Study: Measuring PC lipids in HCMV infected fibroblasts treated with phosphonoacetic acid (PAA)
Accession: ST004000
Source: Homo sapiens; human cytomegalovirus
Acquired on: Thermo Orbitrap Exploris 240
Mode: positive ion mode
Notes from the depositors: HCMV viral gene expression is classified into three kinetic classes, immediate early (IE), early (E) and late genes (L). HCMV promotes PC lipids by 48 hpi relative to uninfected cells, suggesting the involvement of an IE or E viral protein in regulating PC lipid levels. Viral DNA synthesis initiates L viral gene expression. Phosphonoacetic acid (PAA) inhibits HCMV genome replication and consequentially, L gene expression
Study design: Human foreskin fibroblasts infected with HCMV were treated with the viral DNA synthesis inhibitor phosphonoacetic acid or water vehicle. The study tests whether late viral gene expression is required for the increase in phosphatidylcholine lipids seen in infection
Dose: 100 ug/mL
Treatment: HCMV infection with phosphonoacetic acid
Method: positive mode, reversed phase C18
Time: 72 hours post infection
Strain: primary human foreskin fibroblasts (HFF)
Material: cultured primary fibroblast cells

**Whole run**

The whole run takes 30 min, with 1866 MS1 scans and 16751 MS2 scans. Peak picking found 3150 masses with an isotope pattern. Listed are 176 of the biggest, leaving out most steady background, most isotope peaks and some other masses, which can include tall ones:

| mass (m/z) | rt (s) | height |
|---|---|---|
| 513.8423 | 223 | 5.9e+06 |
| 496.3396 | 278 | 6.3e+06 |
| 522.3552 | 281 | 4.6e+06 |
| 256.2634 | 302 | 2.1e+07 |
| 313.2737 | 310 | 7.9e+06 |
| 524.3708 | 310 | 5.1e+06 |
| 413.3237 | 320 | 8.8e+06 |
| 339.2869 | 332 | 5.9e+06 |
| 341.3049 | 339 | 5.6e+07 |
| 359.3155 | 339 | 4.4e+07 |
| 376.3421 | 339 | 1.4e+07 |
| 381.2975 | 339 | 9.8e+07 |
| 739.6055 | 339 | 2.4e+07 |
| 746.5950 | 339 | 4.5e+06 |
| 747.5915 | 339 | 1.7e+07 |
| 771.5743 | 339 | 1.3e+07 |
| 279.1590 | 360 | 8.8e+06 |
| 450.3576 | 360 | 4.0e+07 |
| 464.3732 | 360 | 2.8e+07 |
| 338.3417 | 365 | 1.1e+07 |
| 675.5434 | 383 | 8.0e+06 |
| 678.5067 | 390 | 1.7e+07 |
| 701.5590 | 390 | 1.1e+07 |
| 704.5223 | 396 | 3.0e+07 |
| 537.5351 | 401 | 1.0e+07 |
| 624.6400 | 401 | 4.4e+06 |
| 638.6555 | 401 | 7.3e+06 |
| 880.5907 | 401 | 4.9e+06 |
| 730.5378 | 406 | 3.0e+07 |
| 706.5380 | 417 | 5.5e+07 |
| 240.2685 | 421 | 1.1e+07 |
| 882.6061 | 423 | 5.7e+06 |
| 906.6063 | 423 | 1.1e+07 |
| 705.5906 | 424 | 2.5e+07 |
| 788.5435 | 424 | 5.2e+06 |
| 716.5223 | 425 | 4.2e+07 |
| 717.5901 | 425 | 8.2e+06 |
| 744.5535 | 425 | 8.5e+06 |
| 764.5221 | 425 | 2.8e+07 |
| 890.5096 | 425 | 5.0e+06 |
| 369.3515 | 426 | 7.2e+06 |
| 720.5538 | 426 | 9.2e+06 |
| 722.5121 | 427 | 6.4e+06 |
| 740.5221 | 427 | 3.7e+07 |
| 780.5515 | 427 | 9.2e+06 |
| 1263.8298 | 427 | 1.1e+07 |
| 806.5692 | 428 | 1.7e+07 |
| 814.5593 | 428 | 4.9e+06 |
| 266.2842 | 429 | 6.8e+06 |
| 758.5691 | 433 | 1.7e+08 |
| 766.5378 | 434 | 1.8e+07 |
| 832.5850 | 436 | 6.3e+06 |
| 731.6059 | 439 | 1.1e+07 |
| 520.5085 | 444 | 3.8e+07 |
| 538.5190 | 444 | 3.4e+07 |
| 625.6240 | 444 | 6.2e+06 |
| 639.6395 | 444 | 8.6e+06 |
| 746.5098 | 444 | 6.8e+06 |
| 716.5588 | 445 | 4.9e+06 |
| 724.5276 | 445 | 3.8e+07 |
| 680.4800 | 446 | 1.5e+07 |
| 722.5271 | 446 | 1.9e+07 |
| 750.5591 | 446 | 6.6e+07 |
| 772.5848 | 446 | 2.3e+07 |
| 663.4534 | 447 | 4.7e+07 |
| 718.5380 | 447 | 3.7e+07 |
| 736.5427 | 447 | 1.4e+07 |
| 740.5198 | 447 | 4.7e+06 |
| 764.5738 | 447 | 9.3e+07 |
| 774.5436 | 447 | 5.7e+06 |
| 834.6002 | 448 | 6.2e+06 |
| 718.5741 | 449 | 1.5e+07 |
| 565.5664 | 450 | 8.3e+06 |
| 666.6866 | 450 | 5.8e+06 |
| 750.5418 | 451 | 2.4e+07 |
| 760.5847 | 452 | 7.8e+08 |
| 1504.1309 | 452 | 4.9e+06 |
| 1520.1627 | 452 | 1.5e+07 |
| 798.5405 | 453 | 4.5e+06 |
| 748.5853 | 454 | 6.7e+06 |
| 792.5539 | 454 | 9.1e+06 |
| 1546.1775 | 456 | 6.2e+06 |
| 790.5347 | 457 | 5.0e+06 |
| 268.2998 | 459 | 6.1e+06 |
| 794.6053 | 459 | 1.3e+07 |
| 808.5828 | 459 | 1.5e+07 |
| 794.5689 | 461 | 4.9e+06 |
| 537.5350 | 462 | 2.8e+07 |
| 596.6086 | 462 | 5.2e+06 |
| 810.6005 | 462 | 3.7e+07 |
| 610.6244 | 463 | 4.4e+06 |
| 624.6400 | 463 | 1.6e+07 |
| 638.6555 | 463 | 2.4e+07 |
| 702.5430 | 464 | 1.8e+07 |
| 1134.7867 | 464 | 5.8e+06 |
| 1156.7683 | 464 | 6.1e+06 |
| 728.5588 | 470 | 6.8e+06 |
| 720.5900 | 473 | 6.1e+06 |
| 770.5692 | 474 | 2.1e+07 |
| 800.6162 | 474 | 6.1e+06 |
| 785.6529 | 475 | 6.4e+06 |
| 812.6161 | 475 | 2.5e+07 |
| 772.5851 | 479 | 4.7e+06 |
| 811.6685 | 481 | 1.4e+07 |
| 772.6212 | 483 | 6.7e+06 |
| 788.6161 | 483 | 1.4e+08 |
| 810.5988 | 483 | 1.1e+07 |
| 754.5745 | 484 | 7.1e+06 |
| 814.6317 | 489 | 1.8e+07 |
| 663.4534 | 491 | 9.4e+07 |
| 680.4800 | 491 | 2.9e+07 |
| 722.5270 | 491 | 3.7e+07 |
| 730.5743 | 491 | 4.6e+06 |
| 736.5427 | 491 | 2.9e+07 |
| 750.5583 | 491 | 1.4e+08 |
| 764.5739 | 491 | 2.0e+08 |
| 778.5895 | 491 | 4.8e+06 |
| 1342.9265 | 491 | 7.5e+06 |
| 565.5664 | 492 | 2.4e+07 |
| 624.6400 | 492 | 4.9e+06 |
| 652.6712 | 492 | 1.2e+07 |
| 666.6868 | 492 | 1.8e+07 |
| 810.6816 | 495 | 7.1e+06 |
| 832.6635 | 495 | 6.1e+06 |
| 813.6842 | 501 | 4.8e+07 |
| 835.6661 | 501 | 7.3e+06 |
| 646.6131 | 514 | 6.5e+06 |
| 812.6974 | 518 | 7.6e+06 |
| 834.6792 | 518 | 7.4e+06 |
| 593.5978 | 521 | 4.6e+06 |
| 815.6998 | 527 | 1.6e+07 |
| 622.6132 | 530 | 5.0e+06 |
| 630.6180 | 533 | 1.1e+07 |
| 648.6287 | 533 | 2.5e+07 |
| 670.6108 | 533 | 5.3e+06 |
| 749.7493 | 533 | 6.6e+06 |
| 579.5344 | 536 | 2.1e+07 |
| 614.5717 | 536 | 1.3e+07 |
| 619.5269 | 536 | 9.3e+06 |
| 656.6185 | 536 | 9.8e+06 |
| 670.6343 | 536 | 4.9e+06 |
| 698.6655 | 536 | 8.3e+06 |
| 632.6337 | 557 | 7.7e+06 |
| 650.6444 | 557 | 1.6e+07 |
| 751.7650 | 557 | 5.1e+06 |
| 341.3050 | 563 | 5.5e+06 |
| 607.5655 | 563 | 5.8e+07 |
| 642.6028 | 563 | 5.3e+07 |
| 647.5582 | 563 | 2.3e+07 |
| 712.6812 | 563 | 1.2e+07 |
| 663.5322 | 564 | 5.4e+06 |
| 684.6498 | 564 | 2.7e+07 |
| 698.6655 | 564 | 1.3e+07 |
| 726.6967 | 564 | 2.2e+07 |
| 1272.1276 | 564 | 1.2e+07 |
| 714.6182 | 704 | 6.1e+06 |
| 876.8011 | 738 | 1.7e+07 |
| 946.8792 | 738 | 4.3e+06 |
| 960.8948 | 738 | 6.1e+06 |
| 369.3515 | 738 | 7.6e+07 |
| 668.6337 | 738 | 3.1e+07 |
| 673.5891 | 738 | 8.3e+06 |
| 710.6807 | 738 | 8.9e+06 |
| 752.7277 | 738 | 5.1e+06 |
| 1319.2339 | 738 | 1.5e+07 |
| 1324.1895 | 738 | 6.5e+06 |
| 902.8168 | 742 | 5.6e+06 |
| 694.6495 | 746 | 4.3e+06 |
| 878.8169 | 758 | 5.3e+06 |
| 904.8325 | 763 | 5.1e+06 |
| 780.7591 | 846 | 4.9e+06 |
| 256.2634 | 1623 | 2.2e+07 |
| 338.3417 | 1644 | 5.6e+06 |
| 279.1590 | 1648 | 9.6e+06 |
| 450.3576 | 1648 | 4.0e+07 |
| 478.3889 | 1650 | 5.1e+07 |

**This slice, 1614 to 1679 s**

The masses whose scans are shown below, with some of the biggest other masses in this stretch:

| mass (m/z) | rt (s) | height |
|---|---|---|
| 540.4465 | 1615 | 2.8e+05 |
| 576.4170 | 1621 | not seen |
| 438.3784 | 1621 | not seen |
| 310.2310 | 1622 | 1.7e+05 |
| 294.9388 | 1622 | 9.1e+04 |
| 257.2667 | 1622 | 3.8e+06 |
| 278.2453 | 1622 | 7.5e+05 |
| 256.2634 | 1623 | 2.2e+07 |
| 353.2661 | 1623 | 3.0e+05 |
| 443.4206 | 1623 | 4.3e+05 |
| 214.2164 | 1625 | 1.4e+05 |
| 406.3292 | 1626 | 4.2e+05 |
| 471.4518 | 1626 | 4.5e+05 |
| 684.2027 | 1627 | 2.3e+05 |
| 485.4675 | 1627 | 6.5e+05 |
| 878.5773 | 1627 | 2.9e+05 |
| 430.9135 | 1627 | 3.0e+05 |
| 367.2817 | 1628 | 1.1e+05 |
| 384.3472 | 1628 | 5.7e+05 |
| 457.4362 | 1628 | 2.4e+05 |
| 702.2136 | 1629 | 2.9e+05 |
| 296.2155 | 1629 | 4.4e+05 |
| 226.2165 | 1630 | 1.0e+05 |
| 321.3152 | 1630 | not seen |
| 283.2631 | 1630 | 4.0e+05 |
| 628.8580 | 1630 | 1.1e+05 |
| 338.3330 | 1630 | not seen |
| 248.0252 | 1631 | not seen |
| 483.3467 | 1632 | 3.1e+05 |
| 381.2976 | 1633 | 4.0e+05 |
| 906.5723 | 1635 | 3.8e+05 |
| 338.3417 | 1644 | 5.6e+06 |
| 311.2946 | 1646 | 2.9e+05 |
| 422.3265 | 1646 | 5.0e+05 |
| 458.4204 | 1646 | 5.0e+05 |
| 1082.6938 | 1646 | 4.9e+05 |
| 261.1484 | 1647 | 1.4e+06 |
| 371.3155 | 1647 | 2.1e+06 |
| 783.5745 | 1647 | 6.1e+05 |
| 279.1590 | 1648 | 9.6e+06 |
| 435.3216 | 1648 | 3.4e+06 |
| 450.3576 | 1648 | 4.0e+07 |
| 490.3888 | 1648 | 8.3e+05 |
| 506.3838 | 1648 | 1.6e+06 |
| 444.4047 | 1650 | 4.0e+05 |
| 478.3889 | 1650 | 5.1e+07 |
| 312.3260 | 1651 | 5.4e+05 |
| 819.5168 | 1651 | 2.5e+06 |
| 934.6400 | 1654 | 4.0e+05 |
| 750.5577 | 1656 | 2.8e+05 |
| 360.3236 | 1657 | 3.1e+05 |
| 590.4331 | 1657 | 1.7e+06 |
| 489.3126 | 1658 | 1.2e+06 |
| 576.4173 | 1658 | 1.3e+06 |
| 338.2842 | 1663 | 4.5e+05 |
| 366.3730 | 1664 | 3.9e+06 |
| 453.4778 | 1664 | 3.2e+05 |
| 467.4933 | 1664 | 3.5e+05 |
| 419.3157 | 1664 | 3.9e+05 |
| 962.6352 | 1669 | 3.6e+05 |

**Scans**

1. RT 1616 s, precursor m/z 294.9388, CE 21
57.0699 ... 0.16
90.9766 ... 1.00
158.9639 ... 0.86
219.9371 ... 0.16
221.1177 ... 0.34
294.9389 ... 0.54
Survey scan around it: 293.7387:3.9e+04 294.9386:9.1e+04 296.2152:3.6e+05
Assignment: Reads as salt cluster ion. Estimated probability 0.95.

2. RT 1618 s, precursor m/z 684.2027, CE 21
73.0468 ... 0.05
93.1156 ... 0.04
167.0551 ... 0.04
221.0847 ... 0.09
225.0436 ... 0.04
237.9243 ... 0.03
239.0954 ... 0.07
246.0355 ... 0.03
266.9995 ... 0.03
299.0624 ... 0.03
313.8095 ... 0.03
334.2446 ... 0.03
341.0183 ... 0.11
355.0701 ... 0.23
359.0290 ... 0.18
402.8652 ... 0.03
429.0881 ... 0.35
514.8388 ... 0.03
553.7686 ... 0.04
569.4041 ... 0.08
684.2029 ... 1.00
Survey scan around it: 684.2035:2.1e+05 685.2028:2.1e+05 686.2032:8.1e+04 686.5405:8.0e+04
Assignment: Reads as siloxane background ion. Estimated probability 0.95.

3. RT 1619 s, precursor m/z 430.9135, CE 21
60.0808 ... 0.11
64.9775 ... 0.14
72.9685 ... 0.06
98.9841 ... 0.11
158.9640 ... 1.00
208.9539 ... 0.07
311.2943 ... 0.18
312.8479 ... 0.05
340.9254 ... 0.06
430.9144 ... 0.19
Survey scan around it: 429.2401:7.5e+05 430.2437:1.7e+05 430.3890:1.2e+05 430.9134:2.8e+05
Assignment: Reads as salt cluster ion. Estimated probability 0.80. The spectrum may be mixed.

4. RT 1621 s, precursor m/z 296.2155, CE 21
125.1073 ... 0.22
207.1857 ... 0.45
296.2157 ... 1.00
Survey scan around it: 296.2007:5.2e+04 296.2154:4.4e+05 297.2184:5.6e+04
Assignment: Ranked ion formulas (unconfirmed): C16H30N3S+, score 0.76. Assuming C16H30N3S+: assigned ions: 207.1857 C13H23N2+, 125.1073 C7H13N2+.

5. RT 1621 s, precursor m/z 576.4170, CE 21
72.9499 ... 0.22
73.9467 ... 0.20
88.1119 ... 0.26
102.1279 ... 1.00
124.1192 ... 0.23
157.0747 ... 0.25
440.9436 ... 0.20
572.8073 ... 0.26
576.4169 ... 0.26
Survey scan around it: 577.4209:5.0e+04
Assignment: Not annotated.

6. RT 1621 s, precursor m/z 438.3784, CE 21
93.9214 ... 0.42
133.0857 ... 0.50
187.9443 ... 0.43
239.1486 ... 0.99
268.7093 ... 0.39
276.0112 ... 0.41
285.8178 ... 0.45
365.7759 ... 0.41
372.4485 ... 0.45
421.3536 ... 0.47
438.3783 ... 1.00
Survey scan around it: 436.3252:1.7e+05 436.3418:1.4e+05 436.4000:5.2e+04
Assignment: Ion formula probably C23H52NO6+. This scan alone may not settle the call.

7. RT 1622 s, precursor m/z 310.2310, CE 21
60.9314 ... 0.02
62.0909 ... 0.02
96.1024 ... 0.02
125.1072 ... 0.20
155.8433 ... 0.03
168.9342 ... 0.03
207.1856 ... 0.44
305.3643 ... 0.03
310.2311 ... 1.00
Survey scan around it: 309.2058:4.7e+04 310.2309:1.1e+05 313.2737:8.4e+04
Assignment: Ion formula probably C17H32N3S+. This scan alone may not settle the call. Estimated probability 0.70.
Peaks: 310.2311 C17H32N3S+ precursor; 207.1856 C13H23N2+ (loss of C4H9NS); 125.1072 C7H13N2+ (loss of C10H19NS)

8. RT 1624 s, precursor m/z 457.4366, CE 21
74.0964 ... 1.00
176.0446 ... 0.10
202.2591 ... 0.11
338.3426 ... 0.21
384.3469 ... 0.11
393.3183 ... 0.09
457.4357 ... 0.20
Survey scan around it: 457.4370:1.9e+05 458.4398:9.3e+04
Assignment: Ion formula probably C27H57N2O3+. Estimated probability 0.81.
Peaks: 457.4357 C27H57N2O3+ precursor; 384.3469 C23H46NO3+ (loss of C4H11N); 338.3426 C22H44NO+ (loss of C5H13NO2); 74.0964 C4H12N+

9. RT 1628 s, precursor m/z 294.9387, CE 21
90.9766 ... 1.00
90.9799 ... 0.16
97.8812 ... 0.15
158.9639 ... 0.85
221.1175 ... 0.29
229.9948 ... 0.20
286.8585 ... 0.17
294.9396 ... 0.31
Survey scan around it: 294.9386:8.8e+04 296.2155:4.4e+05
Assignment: Reads as salt cluster ion. Estimated probability 0.95.

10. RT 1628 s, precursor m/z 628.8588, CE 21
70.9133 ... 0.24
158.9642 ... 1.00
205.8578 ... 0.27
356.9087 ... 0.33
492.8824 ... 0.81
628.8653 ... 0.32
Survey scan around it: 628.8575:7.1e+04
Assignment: Reads as inorganic or metal-containing ion. Estimated probability 0.80.

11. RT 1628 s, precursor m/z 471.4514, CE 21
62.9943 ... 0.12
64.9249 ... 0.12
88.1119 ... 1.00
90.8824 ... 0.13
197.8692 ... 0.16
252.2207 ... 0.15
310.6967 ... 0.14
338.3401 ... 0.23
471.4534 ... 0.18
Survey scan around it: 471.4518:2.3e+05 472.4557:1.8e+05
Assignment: No annotation.

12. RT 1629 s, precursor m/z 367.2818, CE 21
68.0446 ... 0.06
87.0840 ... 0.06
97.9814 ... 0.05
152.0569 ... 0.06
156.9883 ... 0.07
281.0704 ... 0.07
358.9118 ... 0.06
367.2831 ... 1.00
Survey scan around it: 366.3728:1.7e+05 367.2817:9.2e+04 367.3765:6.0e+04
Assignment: Ion formula probably C20H40NaO4+. Another ion of the same compound would help confirm this.

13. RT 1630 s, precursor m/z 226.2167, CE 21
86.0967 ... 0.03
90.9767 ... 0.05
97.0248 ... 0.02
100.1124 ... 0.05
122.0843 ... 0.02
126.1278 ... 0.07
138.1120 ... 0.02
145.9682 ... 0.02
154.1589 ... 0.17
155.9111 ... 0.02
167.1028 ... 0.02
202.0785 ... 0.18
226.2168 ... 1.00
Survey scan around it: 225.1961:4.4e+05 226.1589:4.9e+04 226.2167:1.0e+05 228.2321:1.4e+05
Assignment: Ion formula probably C14H28NO+.

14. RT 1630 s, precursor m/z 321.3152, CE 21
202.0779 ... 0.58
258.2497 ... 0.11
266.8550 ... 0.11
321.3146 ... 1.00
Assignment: Ion formula probably C22H41O+. This scan alone may not settle the call.

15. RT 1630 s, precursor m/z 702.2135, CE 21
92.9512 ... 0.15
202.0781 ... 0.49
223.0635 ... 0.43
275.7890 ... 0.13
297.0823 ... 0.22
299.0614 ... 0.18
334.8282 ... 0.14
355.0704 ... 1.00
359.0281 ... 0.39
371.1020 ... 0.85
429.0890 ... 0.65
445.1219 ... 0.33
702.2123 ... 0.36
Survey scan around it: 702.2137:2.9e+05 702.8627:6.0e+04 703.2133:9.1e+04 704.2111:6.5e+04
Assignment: Reads as siloxane background ion. Estimated probability 0.95.

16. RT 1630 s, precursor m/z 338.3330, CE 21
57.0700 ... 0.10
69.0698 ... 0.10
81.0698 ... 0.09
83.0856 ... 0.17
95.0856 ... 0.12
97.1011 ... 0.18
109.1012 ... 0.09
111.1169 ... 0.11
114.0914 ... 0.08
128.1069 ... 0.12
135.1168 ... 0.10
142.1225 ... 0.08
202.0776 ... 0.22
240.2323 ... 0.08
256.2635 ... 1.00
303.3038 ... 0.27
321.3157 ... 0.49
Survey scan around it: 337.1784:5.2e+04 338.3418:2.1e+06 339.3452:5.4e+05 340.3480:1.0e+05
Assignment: Unknown.

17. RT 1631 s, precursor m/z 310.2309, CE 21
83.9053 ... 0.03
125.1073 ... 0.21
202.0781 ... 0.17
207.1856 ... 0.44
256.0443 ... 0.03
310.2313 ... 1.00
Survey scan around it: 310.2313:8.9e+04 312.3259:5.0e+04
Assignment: Tentatively N,N'-dicyclohexylthiomorpholine-4-carboximidamide, C1CCC(N=C(NC2CCCCC2)N2CCSCC2)CC1 (C17H31N3S, [M+H]+). This scan alone may not settle the call. Estimated probability 0.52.
Possible structures for C17H31N3S [M+H]+ (probability): N,N'-dicyclohexylthiomorpholine-4-carboximidamide, C1CCC(N=C(NC2CCCCC2)N2CCSCC2)CC1 0.52; none of these 0.48
Peaks: 310.2313 C17H32N3S+ precursor; 207.1856 C13H23N2+ (loss of C4H9NS); 125.1073 C7H13N2+ (loss of C10H19NS)

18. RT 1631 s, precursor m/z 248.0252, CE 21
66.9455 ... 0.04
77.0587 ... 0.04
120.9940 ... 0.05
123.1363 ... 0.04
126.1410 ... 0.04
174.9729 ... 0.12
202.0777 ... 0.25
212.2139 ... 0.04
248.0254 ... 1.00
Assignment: Ion formula probably C8H11ClN3O2S+. This scan alone may not settle the call.

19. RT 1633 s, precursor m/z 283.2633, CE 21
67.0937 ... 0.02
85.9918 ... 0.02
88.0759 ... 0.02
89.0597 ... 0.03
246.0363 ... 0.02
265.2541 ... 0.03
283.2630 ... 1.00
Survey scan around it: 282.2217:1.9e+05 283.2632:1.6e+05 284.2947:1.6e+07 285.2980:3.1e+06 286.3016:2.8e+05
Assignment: A weak lead: FA 18:1, C18H34O2, [M+H]+.

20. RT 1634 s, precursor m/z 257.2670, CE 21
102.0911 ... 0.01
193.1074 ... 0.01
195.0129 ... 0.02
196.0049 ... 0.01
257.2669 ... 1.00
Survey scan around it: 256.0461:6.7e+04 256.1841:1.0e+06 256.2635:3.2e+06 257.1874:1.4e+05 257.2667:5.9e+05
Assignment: Ion formula C16H34NO+; adduct and structure open. What was isolated is the M+1 isotope of that ion.

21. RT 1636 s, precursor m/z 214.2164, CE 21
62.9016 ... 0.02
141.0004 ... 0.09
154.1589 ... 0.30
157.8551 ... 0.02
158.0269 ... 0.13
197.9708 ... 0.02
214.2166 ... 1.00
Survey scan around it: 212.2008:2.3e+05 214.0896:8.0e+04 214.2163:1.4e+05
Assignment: Ion formula probably C13H28NO+. This scan alone may not settle the call. Estimated probability 0.72.
Peaks: 214.2166 C13H28NO+ precursor; 154.1589 C10H20N+ (loss of C3H8O)

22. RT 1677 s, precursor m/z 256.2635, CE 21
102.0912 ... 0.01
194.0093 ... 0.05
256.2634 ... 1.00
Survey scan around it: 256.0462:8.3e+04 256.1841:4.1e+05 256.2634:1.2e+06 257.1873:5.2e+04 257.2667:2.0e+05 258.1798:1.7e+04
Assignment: Ion formula C16H34NO+; adduct and structure open. This scan alone may not settle the call.

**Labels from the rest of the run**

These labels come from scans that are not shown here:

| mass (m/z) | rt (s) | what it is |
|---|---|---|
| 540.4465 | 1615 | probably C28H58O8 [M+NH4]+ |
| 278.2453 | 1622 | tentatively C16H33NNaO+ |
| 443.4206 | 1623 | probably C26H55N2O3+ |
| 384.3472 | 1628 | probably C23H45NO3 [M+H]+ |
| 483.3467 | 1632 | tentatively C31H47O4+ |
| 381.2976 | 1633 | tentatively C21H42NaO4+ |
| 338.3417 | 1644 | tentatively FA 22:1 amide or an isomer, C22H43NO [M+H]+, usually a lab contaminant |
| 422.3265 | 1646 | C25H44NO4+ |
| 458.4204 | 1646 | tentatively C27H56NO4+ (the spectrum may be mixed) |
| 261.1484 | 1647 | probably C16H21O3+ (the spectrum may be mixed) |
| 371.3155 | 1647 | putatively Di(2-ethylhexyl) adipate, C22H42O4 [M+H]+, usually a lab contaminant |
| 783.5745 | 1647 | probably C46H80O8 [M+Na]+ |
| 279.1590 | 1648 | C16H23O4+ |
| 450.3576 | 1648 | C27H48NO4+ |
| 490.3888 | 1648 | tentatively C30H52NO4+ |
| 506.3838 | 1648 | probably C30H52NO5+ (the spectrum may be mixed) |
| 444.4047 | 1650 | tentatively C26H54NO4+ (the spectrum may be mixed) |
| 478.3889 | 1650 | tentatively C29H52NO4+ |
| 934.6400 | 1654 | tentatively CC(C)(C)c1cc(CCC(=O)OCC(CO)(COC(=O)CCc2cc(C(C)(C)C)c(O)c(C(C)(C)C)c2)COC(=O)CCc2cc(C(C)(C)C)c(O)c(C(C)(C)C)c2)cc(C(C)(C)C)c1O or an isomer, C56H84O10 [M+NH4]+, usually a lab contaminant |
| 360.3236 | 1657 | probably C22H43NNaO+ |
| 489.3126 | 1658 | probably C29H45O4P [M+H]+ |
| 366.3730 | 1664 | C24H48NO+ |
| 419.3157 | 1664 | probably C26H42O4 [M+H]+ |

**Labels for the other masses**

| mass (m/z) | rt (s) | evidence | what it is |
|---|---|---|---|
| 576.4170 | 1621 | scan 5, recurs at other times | unknown (perhaps background, or a peak's tail) |
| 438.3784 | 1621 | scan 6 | tentatively C23H52NO6+ (not in the survey scan, so doubtful) |
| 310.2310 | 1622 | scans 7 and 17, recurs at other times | tentatively N,N'-dicyclohexylthiomorpholine-4-carboximidamide, C17H31N3S [M+H]+ (perhaps background, or a peak's tail) |
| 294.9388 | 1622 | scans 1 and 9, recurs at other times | probably a salt cluster ion (perhaps background, or a peak's tail) |
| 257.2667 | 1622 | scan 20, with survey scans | probably an isotope peak of 256.2634 |
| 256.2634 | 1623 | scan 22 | probably C16H34NO+ |
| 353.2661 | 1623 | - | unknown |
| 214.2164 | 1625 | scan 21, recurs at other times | tentatively C13H28NO+ (perhaps background, or a peak's tail) |
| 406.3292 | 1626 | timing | probably [M+Na]+ of the molecule that gives 384.3472 (C23H45NO3) |
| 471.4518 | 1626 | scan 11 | unknown |
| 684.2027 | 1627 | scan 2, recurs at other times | probably a siloxane background ion (perhaps background, or a peak's tail) |
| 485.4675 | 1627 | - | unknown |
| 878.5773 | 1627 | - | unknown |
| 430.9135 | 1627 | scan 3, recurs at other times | probably a salt cluster ion (perhaps background, or a peak's tail) |
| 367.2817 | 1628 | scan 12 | tentatively C20H40NaO4+ |
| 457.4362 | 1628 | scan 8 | tentatively C27H57N2O3+ |
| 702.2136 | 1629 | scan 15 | probably a siloxane background ion |
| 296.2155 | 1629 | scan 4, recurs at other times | unknown (perhaps background, or a peak's tail) |
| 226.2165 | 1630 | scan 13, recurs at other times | tentatively C14H28NO+ (perhaps background, or a peak's tail) |
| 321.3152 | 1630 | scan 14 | tentatively C22H41O+ (not in the survey scan, so doubtful) |
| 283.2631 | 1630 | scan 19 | tentatively FA 18:1, C18H34O2 [M+H]+ |
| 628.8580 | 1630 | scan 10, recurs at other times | probably an inorganic or metal-containing ion (perhaps background, or a peak's tail) |
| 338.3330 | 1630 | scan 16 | unknown |
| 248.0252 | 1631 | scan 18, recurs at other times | tentatively C8H11ClN3O2S+ (not in the survey scan, so doubtful) (perhaps background, or a peak's tail) |
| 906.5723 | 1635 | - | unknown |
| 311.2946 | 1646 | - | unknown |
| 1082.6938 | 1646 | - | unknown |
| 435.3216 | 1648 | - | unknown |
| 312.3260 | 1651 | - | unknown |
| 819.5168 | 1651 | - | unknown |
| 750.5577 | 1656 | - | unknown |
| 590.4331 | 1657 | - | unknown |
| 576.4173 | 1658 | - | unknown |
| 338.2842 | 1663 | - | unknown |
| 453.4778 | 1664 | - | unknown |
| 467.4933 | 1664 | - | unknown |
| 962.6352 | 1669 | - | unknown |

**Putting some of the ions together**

- At 1628 s, 2 masses probably come from one molecule, C23H45NO3: 384.3472 [M+H]+ and 406.3292 [M+Na]+.